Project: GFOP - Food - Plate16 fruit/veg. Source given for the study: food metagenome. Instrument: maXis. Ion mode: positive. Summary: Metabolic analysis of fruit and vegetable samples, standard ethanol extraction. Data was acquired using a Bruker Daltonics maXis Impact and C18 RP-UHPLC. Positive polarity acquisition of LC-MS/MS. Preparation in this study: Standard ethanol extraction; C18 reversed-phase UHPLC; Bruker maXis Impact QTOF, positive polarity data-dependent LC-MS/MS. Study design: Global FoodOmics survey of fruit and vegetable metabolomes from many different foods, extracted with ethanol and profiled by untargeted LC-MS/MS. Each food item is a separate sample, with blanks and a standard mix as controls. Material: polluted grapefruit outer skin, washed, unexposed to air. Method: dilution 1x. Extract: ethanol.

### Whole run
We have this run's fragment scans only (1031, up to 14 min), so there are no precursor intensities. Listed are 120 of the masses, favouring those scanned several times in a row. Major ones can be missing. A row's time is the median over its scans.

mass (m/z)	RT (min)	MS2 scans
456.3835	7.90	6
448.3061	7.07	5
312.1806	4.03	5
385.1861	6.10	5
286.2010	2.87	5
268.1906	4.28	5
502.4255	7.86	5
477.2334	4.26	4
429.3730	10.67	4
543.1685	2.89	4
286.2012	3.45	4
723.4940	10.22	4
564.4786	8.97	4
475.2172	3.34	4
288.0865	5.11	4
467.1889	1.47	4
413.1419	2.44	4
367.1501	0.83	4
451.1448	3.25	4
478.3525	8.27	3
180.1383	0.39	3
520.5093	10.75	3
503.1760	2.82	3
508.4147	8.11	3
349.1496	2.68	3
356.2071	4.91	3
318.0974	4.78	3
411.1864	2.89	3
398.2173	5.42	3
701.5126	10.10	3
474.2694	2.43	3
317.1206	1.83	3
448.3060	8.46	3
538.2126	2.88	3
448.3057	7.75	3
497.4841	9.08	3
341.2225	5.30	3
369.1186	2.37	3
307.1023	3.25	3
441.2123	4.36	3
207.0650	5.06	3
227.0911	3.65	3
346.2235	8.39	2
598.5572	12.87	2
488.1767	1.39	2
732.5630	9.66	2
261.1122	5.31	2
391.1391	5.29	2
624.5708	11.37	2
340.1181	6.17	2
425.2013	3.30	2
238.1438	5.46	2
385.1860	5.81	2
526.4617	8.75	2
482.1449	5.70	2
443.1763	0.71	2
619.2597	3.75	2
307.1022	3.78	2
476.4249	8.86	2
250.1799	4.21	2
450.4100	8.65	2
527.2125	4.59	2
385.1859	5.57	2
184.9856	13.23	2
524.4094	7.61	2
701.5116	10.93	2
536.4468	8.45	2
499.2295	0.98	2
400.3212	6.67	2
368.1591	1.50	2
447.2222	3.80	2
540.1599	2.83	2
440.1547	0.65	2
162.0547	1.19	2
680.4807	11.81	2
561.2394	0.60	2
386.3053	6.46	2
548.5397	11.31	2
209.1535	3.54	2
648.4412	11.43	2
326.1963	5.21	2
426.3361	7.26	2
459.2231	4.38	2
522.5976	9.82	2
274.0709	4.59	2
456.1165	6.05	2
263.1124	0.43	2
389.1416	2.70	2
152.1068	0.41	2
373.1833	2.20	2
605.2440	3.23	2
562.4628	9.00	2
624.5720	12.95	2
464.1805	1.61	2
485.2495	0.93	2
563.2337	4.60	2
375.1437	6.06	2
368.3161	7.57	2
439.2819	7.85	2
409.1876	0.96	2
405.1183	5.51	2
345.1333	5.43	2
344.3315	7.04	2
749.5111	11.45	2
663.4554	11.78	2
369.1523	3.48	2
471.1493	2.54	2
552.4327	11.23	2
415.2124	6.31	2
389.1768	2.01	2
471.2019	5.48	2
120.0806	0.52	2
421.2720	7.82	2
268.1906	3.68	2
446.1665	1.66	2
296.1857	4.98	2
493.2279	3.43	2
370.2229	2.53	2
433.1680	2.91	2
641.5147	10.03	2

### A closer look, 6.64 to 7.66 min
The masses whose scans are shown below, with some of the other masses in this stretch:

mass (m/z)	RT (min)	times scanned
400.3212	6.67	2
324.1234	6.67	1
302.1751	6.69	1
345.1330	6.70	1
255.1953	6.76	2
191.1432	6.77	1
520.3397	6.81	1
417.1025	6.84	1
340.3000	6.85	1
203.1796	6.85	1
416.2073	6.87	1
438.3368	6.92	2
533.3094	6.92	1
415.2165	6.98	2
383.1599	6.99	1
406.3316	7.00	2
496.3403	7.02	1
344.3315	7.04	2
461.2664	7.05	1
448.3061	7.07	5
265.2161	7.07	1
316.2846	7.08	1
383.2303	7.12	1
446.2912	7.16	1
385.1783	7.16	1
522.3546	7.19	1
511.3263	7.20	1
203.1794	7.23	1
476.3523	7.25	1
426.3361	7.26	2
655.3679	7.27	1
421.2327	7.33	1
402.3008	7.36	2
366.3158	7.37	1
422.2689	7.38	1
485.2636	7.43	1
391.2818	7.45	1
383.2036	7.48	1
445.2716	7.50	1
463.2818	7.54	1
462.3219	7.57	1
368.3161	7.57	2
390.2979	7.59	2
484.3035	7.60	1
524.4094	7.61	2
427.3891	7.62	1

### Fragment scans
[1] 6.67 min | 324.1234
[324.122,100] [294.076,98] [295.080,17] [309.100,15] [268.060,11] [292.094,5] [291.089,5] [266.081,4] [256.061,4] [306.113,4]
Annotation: Ion formula C19H18NO4+; adduct and structure open.
Peak assignments:
  256.061 = C14H10NO4+ loss of C5H8
  266.081 = C16H12NO3+ loss of C3H6O
  268.060 = C15H10NO4+ loss of C4H8
  294.076 = C17H12NO4+ loss of C2H6
  309.100 = C18H15NO4+•
  324.122 = C19H18NO4+ (precursor)

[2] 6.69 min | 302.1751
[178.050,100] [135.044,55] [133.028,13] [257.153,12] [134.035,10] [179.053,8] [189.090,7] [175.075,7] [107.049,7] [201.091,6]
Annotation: C18H24NO3+; most likely C18H23NO3 as [M+H]+. No structure assigned. Likely class: Prenol lipids.
Peak assignments:
  107.049 = C7H7O+
  133.028 = C8H5O2+
  134.035 = C8H6O2+•
  135.044 = C8H7O2+
  175.075 = C11H11O2+
  178.050 = C9H8NO3+
  189.090 = C12H13O2+
  201.091 = C13H13O2+
  257.153 = C17H21O2+ loss of CH3NO

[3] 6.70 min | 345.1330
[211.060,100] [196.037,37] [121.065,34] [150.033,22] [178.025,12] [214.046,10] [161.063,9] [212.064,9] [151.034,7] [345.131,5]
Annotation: C19H21O6+; most likely C19H20O6 as [M+H]+. No structure assigned.
Peak assignments:
  121.065 = C8H9O+
  178.025 = C9H6O4+•
  196.037 = C9H8O5+•
  211.060 = C10H11O5+
  345.131 = C19H21O6+ (precursor)

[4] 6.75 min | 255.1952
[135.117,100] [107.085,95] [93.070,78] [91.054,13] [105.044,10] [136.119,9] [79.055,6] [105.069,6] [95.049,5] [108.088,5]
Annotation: C15H27O3+; most likely C15H26O3 as [M+H]+. No structure assigned.
Peak assignments:
  79.055 = C6H7+
  91.054 = C7H7+
  93.070 = C7H9+
  95.049 = C6H7O+
  105.069 = C8H9+
  107.085 = C8H11+
  135.117 = C10H15+

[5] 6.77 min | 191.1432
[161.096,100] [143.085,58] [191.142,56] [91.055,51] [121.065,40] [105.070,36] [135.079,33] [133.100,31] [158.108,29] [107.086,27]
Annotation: Ion formula C13H19O+; adduct and structure open.
Peak assignments:
  91.055 = C7H7+
  105.070 = C8H9+ loss of C5H10O
  107.086 = C8H11+ loss of C5H8O
  121.065 = C8H9O+ loss of C5H10
  133.100 = C10H13+ loss of C3H6O
  135.079 = C9H11O+ loss of C4H8
  143.085 = C11H11+
  158.108 = C12H14+•
  161.096 = C11H13O+ loss of C2H6
  191.142 = C13H19O+ (precursor)

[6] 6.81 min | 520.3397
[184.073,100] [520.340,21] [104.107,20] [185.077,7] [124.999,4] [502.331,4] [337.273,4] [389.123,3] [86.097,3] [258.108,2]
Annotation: [M+H]+ of LPC 18:2, C26H50NO7P (rule-based lipid annotation).
Peak assignments:
  104.107 = C5H14NO+
  124.999 = C2H6O4P+
  184.073 = C5H15NO4P+
  520.340 = C26H51NO7P+ (precursor)

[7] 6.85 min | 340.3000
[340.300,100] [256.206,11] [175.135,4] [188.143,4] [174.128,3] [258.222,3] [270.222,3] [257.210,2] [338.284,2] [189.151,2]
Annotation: Best ion formula, uncertain: C24H38N+.
Peak assignments:
  174.128 = C12H16N+
  175.135 = C12H17N+•
  188.143 = C13H18N+
  189.151 = C13H19N+•
  256.206 = C18H26N+ loss of C6H12
  258.222 = C18H28N+ loss of C6H10
  270.222 = C19H28N+ loss of C5H10
  340.300 = C24H38N+ (precursor)

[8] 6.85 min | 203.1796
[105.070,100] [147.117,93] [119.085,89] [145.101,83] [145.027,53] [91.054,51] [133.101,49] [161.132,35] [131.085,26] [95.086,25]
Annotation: Ion formula C15H23+; adduct and structure open.
Peak assignments:
  91.054 = C7H7+
  95.086 = C7H11+
  105.070 = C8H9+ loss of C7H14
  119.085 = C9H11+ loss of C6H12
  131.085 = C10H11+ loss of C5H12
  133.101 = C10H13+ loss of C5H10
  145.101 = C11H13+ loss of C4H10
  147.117 = C11H15+ loss of C4H8
  161.132 = C12H17+ loss of C3H6

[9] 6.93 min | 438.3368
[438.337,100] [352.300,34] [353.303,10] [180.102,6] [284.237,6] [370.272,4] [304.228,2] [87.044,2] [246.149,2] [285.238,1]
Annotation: Candidate ion formulas, none certain: C29H44NO2+ 0.79. Assuming C29H44NO2+: peaks explained: 352.300 C25H38N+, 304.228 C19H30NO2+, 284.237 C20H30N+, 246.149 C15H20NO2+, 180.102 C10H14NO2+, 87.044 C4H7O2+. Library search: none.

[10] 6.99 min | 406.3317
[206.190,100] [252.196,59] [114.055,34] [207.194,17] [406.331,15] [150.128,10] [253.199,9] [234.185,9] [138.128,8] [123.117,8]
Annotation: Ion formula C25H44NO3+; adduct and structure open.
Peak assignments:
  114.055 = C5H8NO2+
  123.117 = C9H15+
  138.128 = C9H16N+
  150.128 = C10H16N+
  206.190 = C14H24N+
  234.185 = C15H24NO+
  252.196 = C15H26NO2+
  406.331 = C25H44NO3+ (precursor)

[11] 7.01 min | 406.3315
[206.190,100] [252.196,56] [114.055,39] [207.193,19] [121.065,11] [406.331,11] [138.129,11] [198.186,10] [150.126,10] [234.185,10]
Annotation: Ion formula C25H44NO3+; adduct and structure open.
Peak assignments:
  114.055 = C5H8NO2+
  121.065 = C8H9O+
  198.186 = C12H24NO+
  206.190 = C14H24N+
  234.185 = C15H24NO+
  252.196 = C15H26NO2+
  406.331 = C25H44NO3+ (precursor)

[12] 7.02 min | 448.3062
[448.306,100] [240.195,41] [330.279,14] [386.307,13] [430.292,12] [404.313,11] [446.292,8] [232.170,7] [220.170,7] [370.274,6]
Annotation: C26H42NO5+; most likely C26H41NO5 as [M+H]+. No structure assigned.
Peak assignments:
  220.170 = C14H22NO+
  232.170 = C15H22NO+
  240.195 = C14H26NO2+
  330.279 = C22H36NO+
  370.274 = C24H36NO2+ loss of C2H6O3
  448.306 = C26H42NO5+ (precursor)

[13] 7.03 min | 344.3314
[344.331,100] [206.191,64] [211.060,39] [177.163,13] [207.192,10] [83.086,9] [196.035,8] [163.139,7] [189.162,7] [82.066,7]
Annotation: Small ions: 82.066 C5H8N+. No formula scored well. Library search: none.

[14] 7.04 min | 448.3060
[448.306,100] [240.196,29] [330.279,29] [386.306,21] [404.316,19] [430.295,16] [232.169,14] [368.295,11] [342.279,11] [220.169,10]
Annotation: Ion formula C26H42NO5+; adduct and structure open.
Peak assignments:
  220.169 = C14H22NO+
  232.169 = C15H22NO+
  240.196 = C14H26NO2+
  330.279 = C22H36NO+
  342.279 = C23H36NO+
  368.295 = C25H38NO+ loss of CH4O4
  386.306 = C25H40NO2+ loss of CH2O3
  404.316 = C25H42NO3+ loss of CO2
  430.295 = C26H40NO4+ loss of H2O
  448.306 = C26H42NO5+ (precursor)

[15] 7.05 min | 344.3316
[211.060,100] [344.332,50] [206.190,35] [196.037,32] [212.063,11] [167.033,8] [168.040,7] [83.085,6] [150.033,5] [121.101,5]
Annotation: Small ions: 121.101 C9H13+. No formula scored well. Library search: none.

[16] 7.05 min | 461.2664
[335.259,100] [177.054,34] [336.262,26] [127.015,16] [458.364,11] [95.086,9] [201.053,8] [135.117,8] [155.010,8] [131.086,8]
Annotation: C23H42O7P+; most likely C23H41O7P as [M+H]+. No structure assigned. Likely class: Glycerophospholipids.
Peak assignments:
  95.086 = C7H11+
  127.015 = C2H8O4P+
  131.086 = C10H11+
  135.117 = C10H15+
  155.010 = C3H8O5P+
  177.054 = C10H9O3+
  335.259 = C21H35O3+
Ranked candidates for C23H41O7P [M+H]+:
  CCC=CCC=CCC=CCCCCCCCC(=O)OCC(O)COP(=O)(O)OCC, p=44%
  CCC=CCC=CCC=CCCCCCCCC(=O)OC(CO)COP(=O)(O)OCC (in silico), p=4%
  other, p=52%

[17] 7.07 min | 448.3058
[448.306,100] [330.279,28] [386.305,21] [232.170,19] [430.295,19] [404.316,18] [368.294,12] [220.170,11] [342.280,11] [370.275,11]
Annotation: Ion formula C26H42NO5+; adduct and structure open.
Peak assignments:
  220.170 = C14H22NO+
  232.170 = C15H22NO+
  330.279 = C22H36NO+
  342.280 = C23H36NO+
  368.294 = C25H38NO+ loss of CH4O4
  370.275 = C24H36NO2+ loss of C2H6O3
  386.305 = C25H40NO2+ loss of CH2O3
  404.316 = C25H42NO3+ loss of CO2
  430.295 = C26H40NO4+ loss of H2O
  448.306 = C26H42NO5+ (precursor)

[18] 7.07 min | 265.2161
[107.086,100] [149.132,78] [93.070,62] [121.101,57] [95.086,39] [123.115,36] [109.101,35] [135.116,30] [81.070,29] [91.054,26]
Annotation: Ion formula C17H29O2+; adduct and structure open.
Peak assignments:
  81.070 = C6H9+
  91.054 = C7H7+
  93.070 = C7H9+
  95.086 = C7H11+
  107.086 = C8H11+
  109.101 = C8H13+
  121.101 = C9H13+
  135.116 = C10H15+
  149.132 = C11H17+

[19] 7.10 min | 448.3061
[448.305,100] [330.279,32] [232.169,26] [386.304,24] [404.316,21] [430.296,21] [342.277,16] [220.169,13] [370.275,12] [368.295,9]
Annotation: Ion formula C26H42NO5+; adduct and structure open.
Peak assignments:
  220.169 = C14H22NO+
  232.169 = C15H22NO+
  330.279 = C22H36NO+
  368.295 = C25H38NO+ loss of CH4O4
  370.275 = C24H36NO2+ loss of C2H6O3
  386.304 = C25H40NO2+ loss of CH2O3
  404.316 = C25H42NO3+ loss of CO2
  430.296 = C26H40NO4+ loss of H2O
  448.305 = C26H42NO5+ (precursor)

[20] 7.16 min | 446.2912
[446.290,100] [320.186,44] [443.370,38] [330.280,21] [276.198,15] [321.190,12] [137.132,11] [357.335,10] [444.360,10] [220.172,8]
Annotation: Small ions: 137.132 C10H17+. No formula scored well. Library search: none.

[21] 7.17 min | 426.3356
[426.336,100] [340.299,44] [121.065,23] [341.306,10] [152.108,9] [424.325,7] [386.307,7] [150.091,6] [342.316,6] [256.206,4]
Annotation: Best ion formula, uncertain: C28H44NO2+. This scan alone may not settle the call.
Peak assignments:
  121.065 = C8H9O+
  150.091 = C9H12NO+
  256.206 = C18H26N+
  340.299 = C24H38N+ loss of C4H6O2
  341.306 = C24H39N+•
  342.316 = C24H40N+ loss of C4H4O2
  426.336 = C28H44NO2+ (precursor)

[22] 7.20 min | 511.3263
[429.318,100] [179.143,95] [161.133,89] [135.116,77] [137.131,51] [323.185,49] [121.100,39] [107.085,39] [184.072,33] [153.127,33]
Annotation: Small ions: 153.127 C10H17O+, 135.116 C10H15+. No formula scored well. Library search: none.

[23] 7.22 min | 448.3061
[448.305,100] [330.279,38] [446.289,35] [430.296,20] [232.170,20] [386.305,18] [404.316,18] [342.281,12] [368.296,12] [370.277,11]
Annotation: Ion formula C26H42NO5+; adduct and structure open.
Peak assignments:
  232.170 = C15H22NO+
  330.279 = C22H36NO+
  368.296 = C25H38NO+ loss of CH4O4
  386.305 = C25H40NO2+ loss of CH2O3
  404.316 = C25H42NO3+ loss of CO2
  430.296 = C26H40NO4+ loss of H2O
  448.305 = C26H42NO5+ (precursor)

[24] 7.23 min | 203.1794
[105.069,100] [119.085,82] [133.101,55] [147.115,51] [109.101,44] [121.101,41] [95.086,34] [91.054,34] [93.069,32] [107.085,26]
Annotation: Ion formula C15H23+; adduct and structure open.
Peak assignments:
  91.054 = C7H7+
  95.086 = C7H11+
  105.069 = C8H9+ loss of C7H14
  107.085 = C8H11+ loss of C7H12
  109.101 = C8H13+ loss of C7H10
  119.085 = C9H11+ loss of C6H12
  121.101 = C9H13+ loss of C6H10
  133.101 = C10H13+ loss of C5H10

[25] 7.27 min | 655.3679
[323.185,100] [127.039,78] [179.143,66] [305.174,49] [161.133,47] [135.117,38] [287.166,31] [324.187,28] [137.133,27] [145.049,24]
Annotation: Best ion formula, uncertain: C34H55O12+.
Peak assignments:
  127.039 = C6H7O3+
  135.117 = C10H15+
  137.133 = C10H17+
  145.049 = C6H9O4+
  161.133 = C12H17+
  179.143 = C12H19O+
  305.174 = C18H25O4+
  323.185 = C18H27O5+

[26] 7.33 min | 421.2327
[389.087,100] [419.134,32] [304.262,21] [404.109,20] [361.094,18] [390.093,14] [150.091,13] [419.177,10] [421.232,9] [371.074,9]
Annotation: Ion formula C18H39NaO7P+; adduct and structure open. This scan alone may not settle the call. Some main peaks are unassigned, so the spectrum may be mixed.

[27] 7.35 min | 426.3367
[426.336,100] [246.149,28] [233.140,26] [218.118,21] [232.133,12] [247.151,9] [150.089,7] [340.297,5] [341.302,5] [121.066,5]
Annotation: Best ion formula, uncertain: C28H44NO2+.

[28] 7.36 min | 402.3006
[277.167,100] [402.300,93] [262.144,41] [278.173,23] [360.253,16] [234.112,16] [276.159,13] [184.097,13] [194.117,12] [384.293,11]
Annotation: Best ion formula, uncertain: C25H40NO3+.
Peak assignments:
  184.097 = C9H14NO3+
  194.117 = C11H16NO2+
  234.112 = C13H16NO3+
  262.144 = C15H20NO3+
  276.159 = C16H22NO3+
  277.167 = C16H23NO3+•
  360.253 = C22H34NO3+ loss of C3H6
  402.300 = C25H40NO3+ (precursor)

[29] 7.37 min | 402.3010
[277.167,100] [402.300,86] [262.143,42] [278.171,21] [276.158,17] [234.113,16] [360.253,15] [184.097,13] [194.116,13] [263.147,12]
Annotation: Best ion formula, uncertain: C25H40NO3+.
Peak assignments:
  184.097 = C9H14NO3+
  234.113 = C13H16NO3+
  262.143 = C15H20NO3+
  276.158 = C16H22NO3+
  277.167 = C16H23NO3+•
  360.253 = C22H34NO3+ loss of C3H6
  402.300 = C25H40NO3+ (precursor)

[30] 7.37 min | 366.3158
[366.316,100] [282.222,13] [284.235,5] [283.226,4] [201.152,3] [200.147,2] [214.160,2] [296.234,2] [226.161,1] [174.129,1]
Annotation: Best ion formula, uncertain: C26H40N+.

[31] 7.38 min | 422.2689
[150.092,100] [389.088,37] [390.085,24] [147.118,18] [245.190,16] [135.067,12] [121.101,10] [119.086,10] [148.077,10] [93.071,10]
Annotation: Small ions: 150.092 C9H12NO+, 135.067 C6H7N4+, 121.101 C9H13+. No formula scored well. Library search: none.

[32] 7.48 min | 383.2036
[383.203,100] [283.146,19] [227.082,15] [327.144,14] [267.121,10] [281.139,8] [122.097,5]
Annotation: Ion formula C18H32NaO7+; adduct and structure open.

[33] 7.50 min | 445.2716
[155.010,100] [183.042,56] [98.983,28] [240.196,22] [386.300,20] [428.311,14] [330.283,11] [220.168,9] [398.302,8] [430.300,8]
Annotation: Best ion formula, uncertain: C23H42O6P+. This ion alone may not settle the call.
Peak assignments:
  98.983 = H4O4P+
  155.010 = C3H8O5P+
  183.042 = C5H12O5P+

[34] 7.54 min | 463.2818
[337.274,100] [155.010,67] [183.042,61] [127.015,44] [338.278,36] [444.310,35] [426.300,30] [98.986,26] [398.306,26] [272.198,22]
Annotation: C23H44O7P+; most likely C23H43O7P as [M+H]+. No structure assigned. Likely class: Glycerophospholipids.
Peak assignments:
  127.015 = C2H8O4P+
  155.010 = C3H8O5P+
  183.042 = C5H12O5P+
  337.274 = C21H37O3+
Ranked candidates for C23H43O7P [M+H]+:
  CCCCCC=CCC=CCCCCCCCC(=O)OCC(O)COP(=O)(O)OCC, p=39%
  other, p=61%

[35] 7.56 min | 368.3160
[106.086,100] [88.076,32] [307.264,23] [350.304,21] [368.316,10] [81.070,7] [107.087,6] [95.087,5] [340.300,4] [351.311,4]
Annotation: Tentatively the lipid FA 18:2 amide of diethanolamine (C22H41NO3, [M+H]+).
Peak assignments:
  81.070 = C6H9+
  88.076 = C4H10NO+
  106.086 = C4H12NO2+
  307.264 = C20H35O2+ loss of C2H7NO
  350.304 = C22H40NO2+ loss of H2O
  368.316 = C22H42NO3+ (precursor)

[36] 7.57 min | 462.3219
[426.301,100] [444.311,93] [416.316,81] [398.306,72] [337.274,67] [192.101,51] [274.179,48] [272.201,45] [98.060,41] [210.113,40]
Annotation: Ion formula C27H44NO5+; adduct and structure open.
Peak assignments:
  98.060 = C5H8NO+
  192.101 = C11H14NO2+
  210.113 = C11H16NO3+
  272.201 = C18H26NO+
  274.179 = C17H24NO2+
  337.274 = C21H37O3+
  398.306 = C26H40NO2+ loss of CH2O2 + H2O
  416.316 = C26H42NO3+ loss of CH2O2
  426.301 = C27H40NO3+ loss of 2 H2O
  444.311 = C27H42NO4+ loss of H2O

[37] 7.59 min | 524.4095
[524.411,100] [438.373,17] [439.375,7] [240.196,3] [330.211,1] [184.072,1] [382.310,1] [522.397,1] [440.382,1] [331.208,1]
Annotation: Best ion formula, uncertain: C34H54NO3+.
Peak assignments:
  240.196 = C14H26NO2+
  382.310 = C26H40NO+
  438.373 = C30H48NO+ loss of C4H6O2
  524.411 = C34H54NO3+ (precursor)

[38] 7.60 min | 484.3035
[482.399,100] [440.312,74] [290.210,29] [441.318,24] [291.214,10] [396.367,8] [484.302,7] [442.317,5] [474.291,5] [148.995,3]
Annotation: Ion formula C27H43NNaO5+; adduct and structure open. This ion alone may not settle the call.

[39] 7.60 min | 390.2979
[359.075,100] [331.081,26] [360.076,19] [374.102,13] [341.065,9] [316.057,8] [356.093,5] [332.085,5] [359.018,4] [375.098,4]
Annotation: Appears at about the same time as scan 35, and together they fit one molecule, C22H41NO3, as [M+H]+ there and [M+Na]+ here. That would make the ion C22H41NNaO3+.

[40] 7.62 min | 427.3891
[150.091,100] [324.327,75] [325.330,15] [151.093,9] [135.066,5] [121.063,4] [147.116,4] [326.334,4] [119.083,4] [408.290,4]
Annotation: Best ion formula, uncertain: C25H51N2O3+.
Peak assignments:
  147.116 = C11H15+
  150.091 = C9H12NO+
  324.327 = C21H42NO+
Ranked candidates for C25H50N2O3 [M+H]+:
  carboxymethyl-dimethyl-[3-(octadecanoylamino)propyl]azanium, CCCCCCCCCCCCCCCCCC(=O)NCCC[N+](C)(C)CC(=O)[O-], p=32%
  other, p=68%

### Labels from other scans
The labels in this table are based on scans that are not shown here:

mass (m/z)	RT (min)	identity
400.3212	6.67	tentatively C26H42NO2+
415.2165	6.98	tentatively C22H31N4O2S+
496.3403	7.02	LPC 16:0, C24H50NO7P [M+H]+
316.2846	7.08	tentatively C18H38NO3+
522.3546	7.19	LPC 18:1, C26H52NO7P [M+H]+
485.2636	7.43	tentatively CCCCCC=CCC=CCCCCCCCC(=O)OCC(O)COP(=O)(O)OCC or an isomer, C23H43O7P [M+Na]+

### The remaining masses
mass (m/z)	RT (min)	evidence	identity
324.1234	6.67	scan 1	C19H18NO4+
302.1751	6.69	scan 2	probably C18H23NO3 [M+H]+
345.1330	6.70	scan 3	probably C19H20O6 [M+H]+
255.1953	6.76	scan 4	probably C15H26O3 [M+H]+
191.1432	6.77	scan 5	C13H19O+
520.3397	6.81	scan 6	LPC 18:2, C26H50NO7P [M+H]+
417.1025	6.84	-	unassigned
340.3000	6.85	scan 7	tentatively C24H38N+
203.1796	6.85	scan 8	C15H23+
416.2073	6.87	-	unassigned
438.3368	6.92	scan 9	unassigned
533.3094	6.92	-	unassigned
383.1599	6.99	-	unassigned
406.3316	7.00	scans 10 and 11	C25H44NO3+
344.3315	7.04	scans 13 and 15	unassigned
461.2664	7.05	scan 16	probably C23H41O7P [M+H]+
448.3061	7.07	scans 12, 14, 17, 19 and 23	probably C26H41NO5 [M+H]+
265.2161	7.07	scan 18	C17H29O2+
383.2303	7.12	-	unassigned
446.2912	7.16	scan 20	unassigned
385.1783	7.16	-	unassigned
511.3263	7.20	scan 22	unassigned
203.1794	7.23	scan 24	C15H23+
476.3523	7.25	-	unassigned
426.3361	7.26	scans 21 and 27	tentatively C28H44NO2+
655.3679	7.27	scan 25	tentatively C34H55O12+
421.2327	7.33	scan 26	probably C18H39NaO7P+ (the spectrum may be mixed)
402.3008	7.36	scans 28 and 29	tentatively C25H40NO3+
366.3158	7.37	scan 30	tentatively C26H40N+
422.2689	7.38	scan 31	unassigned
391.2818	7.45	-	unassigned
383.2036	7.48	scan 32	probably C18H32NaO7+
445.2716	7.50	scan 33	tentatively C23H42O6P+
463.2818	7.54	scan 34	probably C23H43O7P [M+H]+
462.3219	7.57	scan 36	C27H44NO5+
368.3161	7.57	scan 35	tentatively FA 18:2 amide of diethanolamine, C22H41NO3 [M+H]+, usually a lab contaminant
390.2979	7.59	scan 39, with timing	probably [M+Na]+ of the molecule that gives 368.3161 (tentatively FA 18:2 amide of diethanolamine), usually a lab contaminant
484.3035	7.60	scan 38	probably C27H43NNaO5+
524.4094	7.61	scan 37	tentatively C34H54NO3+
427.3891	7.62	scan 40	tentatively C25H51N2O3+

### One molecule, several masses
- At 7.57 min, 2 masses probably come from one molecule, tentatively FA 18:2 amide of diethanolamine (C22H41NO3), usually a lab contaminant: 368.3161 [M+H]+ and 390.2979 [M+Na]+.